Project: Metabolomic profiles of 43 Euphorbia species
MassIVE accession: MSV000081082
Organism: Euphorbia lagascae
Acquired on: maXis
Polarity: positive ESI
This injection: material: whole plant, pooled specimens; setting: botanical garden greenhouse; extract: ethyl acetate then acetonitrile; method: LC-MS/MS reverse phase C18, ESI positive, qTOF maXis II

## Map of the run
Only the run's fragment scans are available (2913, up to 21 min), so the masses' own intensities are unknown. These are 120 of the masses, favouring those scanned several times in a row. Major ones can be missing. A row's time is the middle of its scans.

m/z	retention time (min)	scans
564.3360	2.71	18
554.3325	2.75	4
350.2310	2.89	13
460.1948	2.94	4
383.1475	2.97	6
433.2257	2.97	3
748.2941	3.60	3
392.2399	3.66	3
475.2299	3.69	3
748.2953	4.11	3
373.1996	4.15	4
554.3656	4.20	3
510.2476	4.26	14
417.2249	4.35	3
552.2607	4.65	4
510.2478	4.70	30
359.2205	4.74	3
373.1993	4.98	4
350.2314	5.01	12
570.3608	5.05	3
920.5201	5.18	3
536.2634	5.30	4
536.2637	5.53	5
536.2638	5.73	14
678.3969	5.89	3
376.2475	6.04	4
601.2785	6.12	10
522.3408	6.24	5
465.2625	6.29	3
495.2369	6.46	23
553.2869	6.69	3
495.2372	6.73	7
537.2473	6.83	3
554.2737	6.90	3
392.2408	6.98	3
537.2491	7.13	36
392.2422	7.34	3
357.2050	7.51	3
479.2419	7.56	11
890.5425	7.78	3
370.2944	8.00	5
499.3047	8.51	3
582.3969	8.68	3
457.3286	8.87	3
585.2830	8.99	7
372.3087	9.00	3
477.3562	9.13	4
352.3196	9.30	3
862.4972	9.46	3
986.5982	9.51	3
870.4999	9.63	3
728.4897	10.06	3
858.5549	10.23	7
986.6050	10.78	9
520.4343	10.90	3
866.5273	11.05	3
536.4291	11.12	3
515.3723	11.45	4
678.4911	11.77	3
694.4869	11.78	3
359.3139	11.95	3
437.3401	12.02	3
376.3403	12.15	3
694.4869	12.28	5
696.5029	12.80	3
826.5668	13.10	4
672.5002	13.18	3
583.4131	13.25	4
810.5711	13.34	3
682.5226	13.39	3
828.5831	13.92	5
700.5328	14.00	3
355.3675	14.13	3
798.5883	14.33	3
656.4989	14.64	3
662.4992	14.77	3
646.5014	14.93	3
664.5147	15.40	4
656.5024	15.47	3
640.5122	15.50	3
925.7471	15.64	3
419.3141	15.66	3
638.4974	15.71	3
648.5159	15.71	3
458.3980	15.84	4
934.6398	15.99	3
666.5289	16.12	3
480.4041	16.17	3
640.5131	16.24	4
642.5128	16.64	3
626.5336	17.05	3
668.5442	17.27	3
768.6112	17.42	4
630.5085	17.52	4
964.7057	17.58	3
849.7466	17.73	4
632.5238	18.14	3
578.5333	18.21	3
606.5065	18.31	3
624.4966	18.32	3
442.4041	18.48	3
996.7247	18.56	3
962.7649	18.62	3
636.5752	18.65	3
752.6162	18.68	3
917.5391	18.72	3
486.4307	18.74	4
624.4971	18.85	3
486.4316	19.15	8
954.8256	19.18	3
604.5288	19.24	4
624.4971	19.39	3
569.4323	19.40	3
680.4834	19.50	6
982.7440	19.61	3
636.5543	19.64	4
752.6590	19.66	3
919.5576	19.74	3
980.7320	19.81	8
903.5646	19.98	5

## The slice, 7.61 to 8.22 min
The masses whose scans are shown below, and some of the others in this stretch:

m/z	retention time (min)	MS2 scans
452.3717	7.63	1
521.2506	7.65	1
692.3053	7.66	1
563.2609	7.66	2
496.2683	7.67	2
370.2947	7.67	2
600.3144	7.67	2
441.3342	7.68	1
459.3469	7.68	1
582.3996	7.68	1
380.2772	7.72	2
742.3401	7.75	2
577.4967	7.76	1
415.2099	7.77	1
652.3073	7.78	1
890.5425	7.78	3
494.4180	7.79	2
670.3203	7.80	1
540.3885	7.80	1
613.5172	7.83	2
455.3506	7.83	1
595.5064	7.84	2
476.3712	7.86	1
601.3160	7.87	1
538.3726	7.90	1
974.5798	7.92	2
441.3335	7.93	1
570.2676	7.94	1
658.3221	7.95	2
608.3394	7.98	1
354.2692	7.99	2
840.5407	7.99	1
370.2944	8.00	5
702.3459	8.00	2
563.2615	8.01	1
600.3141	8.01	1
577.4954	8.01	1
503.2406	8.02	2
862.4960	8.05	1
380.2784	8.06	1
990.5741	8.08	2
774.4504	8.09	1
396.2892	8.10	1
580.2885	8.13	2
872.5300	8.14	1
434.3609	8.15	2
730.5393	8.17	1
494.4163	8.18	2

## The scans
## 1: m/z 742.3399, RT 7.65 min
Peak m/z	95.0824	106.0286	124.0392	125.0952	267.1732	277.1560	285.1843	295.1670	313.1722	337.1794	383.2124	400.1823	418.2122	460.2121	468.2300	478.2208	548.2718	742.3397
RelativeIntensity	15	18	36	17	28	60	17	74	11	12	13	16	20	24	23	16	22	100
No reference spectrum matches. Tentative formulas, best first: C37H53NNaO13+ 0.11. Low-mass fragments fit 125.0952 C8H13O+, 124.0392 C6H6NO2+.

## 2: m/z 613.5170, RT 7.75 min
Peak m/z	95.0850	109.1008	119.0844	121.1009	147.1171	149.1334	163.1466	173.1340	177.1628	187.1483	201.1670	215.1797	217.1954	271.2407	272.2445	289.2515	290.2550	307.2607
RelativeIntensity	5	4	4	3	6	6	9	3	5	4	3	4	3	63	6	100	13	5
Composition C40H69O4+; not identified further. Confidence 1.00.
Peak formulas, by exact mass:
- m/z 307.2607 C20H35O2+
- m/z 289.2515 C20H33O+
- m/z 271.2407 C20H31+
- m/z 177.1628 C13H21+
- m/z 163.1466 C12H19+
- m/z 119.0844 C9H11+
- m/z 109.1008 C8H13+
- m/z 95.0850 C7H11+

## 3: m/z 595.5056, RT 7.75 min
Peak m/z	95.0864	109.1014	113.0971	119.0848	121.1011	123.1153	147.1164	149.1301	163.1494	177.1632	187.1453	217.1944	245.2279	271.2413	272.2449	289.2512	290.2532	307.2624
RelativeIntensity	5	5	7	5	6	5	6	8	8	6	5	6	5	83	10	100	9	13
Composition C40H67O3+; not identified further. Another ion of the same compound would help confirm this. Confidence 0.96.
Peak formulas, by exact mass:
- m/z 307.2624 C20H35O2+
- m/z 289.2512 C20H33O+
- m/z 271.2413 C20H31+
- m/z 217.1944 C16H25+
- m/z 177.1632 C13H21+
- m/z 123.1153 C9H15+
- m/z 119.0848 C9H11+

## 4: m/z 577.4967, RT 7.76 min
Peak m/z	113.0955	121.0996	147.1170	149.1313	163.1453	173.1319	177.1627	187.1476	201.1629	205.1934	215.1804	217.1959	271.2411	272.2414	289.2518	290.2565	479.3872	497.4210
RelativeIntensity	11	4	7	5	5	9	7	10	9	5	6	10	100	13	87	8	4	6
Composition C40H65O2+; not identified further. Confidence 0.99.
Peak formulas, by exact mass:
- m/z 289.2518 C20H33O+
- m/z 271.2411 C20H31+
- m/z 205.1934 C15H25+
- m/z 201.1629 C15H21+
- m/z 187.1476 C14H19+
- m/z 177.1627 C13H21+
- m/z 173.1319 C13H17+
- m/z 113.0955 C7H13O+

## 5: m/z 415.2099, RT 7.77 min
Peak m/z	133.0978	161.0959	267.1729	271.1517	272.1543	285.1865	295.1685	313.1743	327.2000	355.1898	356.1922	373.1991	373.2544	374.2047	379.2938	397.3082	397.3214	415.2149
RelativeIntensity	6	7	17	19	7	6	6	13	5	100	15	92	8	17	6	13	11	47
Ion formula probably C24H31O6+.

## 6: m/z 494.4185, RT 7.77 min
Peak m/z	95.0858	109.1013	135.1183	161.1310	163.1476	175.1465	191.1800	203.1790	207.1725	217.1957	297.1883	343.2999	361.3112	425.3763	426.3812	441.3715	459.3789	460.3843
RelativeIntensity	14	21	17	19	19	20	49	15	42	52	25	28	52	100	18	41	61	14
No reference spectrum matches. Formula: undetermined. Losses from the precursor: H2O + NH3 to 459.3789. Low-mass fragments fit 163.1476 C12H19+.

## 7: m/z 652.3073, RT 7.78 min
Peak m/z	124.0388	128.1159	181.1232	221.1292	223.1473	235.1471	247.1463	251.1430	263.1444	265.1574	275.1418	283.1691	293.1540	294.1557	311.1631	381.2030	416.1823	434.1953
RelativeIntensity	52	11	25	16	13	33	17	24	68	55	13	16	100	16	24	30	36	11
Composition C36H46NO10+; not identified further. Confidence 0.99. Class: Carboxylic acids and derivatives.
Peak formulas, by exact mass:
- m/z 434.1953 C26H28NO5+
- m/z 416.1823 C26H26NO4+
- m/z 381.2030 C24H29O4+
- m/z 311.1631 C20H23O3+
- m/z 275.1418 C20H19O+
- m/z 265.1574 C19H21O+
- m/z 247.1463 C19H19+
- m/z 235.1471 C18H19+
- m/z 223.1473 C17H19+
- m/z 124.0388 C6H6NO2+

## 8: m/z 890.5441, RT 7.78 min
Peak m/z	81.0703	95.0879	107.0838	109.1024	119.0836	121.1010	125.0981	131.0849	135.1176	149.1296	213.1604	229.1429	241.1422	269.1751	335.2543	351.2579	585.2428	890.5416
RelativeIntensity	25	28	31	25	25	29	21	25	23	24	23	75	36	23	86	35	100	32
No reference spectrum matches. Formula: undetermined. Low-mass fragments fit 131.0849 C10H11+, 107.0838 C8H11+.

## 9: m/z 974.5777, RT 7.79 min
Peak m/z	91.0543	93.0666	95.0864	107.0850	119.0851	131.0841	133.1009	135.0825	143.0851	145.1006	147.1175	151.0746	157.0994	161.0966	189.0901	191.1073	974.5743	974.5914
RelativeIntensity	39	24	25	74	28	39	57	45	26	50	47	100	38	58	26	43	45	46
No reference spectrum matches. Formula: undetermined. Low-mass fragments fit 157.0994 C12H13+, 145.1006 C11H13+, 143.0851 C11H11+, 131.0841 C10H11+, 119.0851 C9H11+, 107.0850 C8H11+, 91.0543 C7H7+. Commonly read as 91.0543 (benzyl or tropylium), though other structures fit.

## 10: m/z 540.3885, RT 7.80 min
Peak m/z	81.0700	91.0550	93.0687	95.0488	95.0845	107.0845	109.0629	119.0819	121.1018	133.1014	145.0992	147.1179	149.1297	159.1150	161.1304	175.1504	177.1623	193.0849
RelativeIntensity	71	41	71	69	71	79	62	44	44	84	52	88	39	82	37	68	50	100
Ion formula probably C30H54NO7+. Confidence 0.80.
Peak formulas, by exact mass:
- m/z 193.0849 C11H13O3+
- m/z 177.1623 C13H21+
- m/z 159.1150 C12H15+
- m/z 145.0992 C11H13+
- m/z 107.0845 C8H11+
- m/z 95.0845 C7H11+
- m/z 95.0488 C6H7O+
- m/z 93.0687 C7H9+
- m/z 81.0700 C6H9+

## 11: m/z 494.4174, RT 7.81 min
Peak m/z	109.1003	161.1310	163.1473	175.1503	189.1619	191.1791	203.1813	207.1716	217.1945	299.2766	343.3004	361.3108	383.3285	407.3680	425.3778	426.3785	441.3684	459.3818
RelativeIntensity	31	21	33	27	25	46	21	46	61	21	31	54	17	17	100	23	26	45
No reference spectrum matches. Formula: undetermined. Low-mass fragments fit 163.1473 C12H19+, 109.1003 C8H13+.

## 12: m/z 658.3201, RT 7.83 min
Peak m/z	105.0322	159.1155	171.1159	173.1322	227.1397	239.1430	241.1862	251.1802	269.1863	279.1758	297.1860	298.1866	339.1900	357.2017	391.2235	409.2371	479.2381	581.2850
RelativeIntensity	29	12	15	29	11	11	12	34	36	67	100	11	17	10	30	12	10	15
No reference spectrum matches. Formula: undetermined. Low-mass fragments fit 171.1159 C13H15+, 159.1155 C12H15+.

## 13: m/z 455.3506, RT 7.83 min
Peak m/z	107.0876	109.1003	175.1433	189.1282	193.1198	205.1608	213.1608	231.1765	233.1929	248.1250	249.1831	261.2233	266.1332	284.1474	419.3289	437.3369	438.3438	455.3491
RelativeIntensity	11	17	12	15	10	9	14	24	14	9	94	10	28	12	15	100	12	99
Composition C30H47O3+; not identified further. A better scan would help confirm this. Confidence 0.96.
Peak formulas, by exact mass:
- m/z 455.3491 precursor
- m/z 438.3438 C30H46O2+•
- m/z 437.3369 C30H45O2+ loss of H2O
- m/z 419.3289 C30H43O+ loss of 2 H2O
- m/z 249.1831 C16H25O2+
- m/z 193.1198 C12H17O2+
- m/z 109.1003 C8H13+

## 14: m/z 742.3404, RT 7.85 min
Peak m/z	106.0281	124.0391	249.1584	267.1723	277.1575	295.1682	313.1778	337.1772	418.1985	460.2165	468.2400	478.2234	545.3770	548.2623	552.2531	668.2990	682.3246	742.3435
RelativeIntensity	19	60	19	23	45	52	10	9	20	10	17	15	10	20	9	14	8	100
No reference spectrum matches. Formula: undetermined. Low-mass fragments fit 124.0391 C6H6NO2+.

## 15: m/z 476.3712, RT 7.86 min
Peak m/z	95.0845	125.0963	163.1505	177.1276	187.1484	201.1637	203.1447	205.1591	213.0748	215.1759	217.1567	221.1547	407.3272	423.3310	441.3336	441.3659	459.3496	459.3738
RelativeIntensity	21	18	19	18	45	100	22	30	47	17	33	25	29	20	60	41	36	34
Ion formula probably C29H50NO4+.

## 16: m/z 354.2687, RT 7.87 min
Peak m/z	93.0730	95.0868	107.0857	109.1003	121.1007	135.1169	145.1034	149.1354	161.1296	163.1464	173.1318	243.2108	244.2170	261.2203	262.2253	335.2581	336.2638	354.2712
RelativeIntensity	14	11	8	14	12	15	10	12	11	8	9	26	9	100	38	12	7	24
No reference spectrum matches. Formula: undetermined. Low-mass fragments fit 109.1003 C8H13+.

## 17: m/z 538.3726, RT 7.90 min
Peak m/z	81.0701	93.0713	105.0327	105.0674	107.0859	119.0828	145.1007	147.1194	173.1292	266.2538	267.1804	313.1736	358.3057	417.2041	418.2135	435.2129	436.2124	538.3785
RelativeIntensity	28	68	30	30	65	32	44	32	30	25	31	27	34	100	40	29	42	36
Ion formula probably C30H52NO7+.

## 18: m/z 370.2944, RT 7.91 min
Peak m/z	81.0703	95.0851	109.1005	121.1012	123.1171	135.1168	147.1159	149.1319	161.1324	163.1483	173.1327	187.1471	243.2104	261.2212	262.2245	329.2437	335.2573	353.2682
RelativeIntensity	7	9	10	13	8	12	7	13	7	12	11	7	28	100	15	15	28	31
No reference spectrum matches. Formula: undetermined. Losses from the precursor: H2O + NH3 to 335.2573. Low-mass fragments fit 109.1005 C8H13+, 95.0851 C7H11+.

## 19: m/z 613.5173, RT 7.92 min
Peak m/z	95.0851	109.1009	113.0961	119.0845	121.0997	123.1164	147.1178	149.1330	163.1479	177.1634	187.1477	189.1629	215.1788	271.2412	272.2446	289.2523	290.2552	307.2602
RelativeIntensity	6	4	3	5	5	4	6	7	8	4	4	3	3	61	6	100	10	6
Composition C40H69O4+; not identified further.

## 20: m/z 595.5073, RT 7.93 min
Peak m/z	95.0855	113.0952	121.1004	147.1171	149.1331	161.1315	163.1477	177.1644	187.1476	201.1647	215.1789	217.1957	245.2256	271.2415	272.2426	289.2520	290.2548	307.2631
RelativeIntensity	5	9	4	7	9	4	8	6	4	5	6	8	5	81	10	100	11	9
Composition C40H67O3+; not identified further. Another ion of the same compound would help confirm this.

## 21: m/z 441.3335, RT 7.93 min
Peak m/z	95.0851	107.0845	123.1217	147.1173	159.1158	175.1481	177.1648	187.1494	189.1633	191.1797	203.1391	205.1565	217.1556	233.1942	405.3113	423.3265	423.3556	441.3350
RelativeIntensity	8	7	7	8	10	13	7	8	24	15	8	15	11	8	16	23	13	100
Composition C29H45O3+; not identified further.

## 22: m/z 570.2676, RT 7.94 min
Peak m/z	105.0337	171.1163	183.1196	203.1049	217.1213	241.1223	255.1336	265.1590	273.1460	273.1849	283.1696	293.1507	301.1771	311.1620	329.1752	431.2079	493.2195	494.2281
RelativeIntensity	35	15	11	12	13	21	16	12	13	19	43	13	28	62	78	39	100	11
Composition C31H40NO9+; not identified further. Confidence 1.00.
Peak formulas, by exact mass:
- m/z 494.2281 C29H34O7+•
- m/z 493.2195 C29H33O7+ loss of C2H7NO2
- m/z 431.2079 C27H29NO4+•
- m/z 329.1752 C23H23NO+•
- m/z 311.1620 C20H23O3+
- m/z 301.1771 C19H25O3+
- m/z 293.1507 C20H21O2+
- m/z 273.1460 C17H21O3+
- m/z 217.1213 C14H17O2+
- m/z 203.1049 C13H15O2+
- m/z 171.1163 C13H15+

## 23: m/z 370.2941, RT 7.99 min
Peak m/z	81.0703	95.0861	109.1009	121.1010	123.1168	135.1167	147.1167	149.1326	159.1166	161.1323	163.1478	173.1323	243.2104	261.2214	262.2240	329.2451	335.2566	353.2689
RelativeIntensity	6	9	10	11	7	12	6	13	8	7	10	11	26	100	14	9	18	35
Ion formula probably C21H40NO4+. The call may need more than this one scan.

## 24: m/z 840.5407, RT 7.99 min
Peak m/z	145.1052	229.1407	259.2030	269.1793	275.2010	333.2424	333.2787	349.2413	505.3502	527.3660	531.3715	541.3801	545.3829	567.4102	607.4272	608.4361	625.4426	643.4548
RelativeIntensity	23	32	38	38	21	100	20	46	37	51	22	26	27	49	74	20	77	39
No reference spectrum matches. Formula: undetermined.

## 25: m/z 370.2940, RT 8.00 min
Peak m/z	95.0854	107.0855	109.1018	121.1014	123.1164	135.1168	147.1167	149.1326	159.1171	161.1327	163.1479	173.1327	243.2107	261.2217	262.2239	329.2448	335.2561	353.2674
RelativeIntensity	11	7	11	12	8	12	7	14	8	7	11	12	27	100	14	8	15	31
Ion formula probably C21H40NO4+. The call may need more than this one scan.

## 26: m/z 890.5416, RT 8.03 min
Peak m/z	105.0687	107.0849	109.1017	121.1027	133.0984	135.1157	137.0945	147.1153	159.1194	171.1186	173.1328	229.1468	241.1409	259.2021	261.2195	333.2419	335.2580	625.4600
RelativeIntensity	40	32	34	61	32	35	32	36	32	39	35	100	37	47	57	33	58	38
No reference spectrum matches. Formula: undetermined. Low-mass fragments fit 107.0849 C8H11+, 105.0687 C8H9+.

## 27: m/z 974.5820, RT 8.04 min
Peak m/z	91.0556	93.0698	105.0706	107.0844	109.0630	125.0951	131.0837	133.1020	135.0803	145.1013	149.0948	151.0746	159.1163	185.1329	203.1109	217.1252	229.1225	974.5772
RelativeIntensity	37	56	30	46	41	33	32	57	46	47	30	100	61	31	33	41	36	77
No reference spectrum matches. Formula: undetermined. Low-mass fragments fit 159.1163 C12H15+, 135.0803 C9H11O+, 131.0837 C10H11+, 107.0844 C8H11+, 93.0698 C7H9+.

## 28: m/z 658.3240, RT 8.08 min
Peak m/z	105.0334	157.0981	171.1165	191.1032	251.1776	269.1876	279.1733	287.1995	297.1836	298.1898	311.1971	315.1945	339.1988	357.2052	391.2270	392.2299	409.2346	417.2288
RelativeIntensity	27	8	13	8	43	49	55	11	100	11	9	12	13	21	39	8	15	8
Composition C35H48NO11+; not identified further. Confidence 0.98.
Peak formulas, by exact mass:
- m/z 417.2288 C17H37O11+
- m/z 409.2346 C26H33O4+
- m/z 339.1988 C15H31O8+
- m/z 315.1945 C20H27O3+
- m/z 311.1971 C21H27O2+
- m/z 297.1836 C20H25O2+
- m/z 287.1995 C19H27O2+
- m/z 279.1733 C20H23O+
- m/z 269.1876 C19H25O+
- m/z 251.1776 C19H23+
- m/z 171.1165 C13H15+
- m/z 105.0334 C7H5O+

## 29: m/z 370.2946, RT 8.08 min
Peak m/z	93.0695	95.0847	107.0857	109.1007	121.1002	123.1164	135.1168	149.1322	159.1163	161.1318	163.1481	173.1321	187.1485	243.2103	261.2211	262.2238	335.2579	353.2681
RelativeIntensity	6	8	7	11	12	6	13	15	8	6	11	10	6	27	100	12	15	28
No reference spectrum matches. Formula: undetermined. Low-mass fragments fit 159.1163 C12H15+, 123.1164 C9H15+, 109.1007 C8H13+, 95.0847 C7H11+, 93.0695 C7H9+.

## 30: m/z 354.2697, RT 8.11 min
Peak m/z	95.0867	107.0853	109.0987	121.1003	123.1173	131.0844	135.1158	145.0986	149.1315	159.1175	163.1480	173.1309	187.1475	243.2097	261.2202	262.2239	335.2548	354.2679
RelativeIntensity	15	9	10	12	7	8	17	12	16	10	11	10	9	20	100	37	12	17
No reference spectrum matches. Formula: undetermined. Low-mass fragments fit 131.0844 C10H11+, 107.0853 C8H11+.

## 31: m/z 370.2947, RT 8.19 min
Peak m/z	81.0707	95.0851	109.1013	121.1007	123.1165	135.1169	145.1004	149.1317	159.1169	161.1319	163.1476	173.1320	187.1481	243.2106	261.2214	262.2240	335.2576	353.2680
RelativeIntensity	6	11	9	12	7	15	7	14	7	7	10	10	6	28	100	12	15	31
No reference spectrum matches. Formula: undetermined. Losses from the precursor: NH3 to 353.2680, H2O + NH3 to 335.2576. Low-mass fragments fit 163.1476 C12H19+, 145.1004 C11H13+, 123.1165 C9H15+, 95.0851 C7H11+.

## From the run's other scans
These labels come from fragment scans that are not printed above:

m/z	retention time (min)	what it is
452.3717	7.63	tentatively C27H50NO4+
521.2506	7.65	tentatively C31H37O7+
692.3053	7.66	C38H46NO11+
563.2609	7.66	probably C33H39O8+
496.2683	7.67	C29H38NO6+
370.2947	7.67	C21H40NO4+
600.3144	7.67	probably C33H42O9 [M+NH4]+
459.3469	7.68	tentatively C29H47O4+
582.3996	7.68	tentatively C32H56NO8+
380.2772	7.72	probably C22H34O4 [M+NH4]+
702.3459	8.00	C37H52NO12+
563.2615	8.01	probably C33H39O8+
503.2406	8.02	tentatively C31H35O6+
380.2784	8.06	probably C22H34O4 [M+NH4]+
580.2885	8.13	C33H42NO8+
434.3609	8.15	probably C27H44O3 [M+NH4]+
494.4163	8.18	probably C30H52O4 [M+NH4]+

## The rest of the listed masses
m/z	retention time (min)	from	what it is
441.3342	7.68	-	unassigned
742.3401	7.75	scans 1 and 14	unassigned
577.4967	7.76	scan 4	C40H65O2+
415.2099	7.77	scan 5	tentatively C24H31O6+
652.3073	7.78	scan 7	C36H46NO10+
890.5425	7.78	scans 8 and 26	unassigned
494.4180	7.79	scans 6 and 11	unassigned
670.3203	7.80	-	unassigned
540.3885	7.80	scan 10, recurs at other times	tentatively C30H54NO7+ (perhaps background, or a peak's tail)
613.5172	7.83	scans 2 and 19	C40H69O4+
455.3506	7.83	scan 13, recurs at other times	probably C30H47O3+ (perhaps background, or a peak's tail)
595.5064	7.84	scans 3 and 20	probably C40H67O3+
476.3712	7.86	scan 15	tentatively C29H50NO4+
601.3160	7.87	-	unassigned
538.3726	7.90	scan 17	tentatively C30H52NO7+
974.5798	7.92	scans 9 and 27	unassigned
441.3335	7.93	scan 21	probably C29H45O3+
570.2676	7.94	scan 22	C31H40NO9+
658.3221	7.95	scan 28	C35H48NO11+
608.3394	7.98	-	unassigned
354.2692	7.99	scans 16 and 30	unassigned
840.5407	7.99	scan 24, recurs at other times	unassigned (perhaps background, or a peak's tail)
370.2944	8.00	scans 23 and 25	tentatively C21H40NO4+
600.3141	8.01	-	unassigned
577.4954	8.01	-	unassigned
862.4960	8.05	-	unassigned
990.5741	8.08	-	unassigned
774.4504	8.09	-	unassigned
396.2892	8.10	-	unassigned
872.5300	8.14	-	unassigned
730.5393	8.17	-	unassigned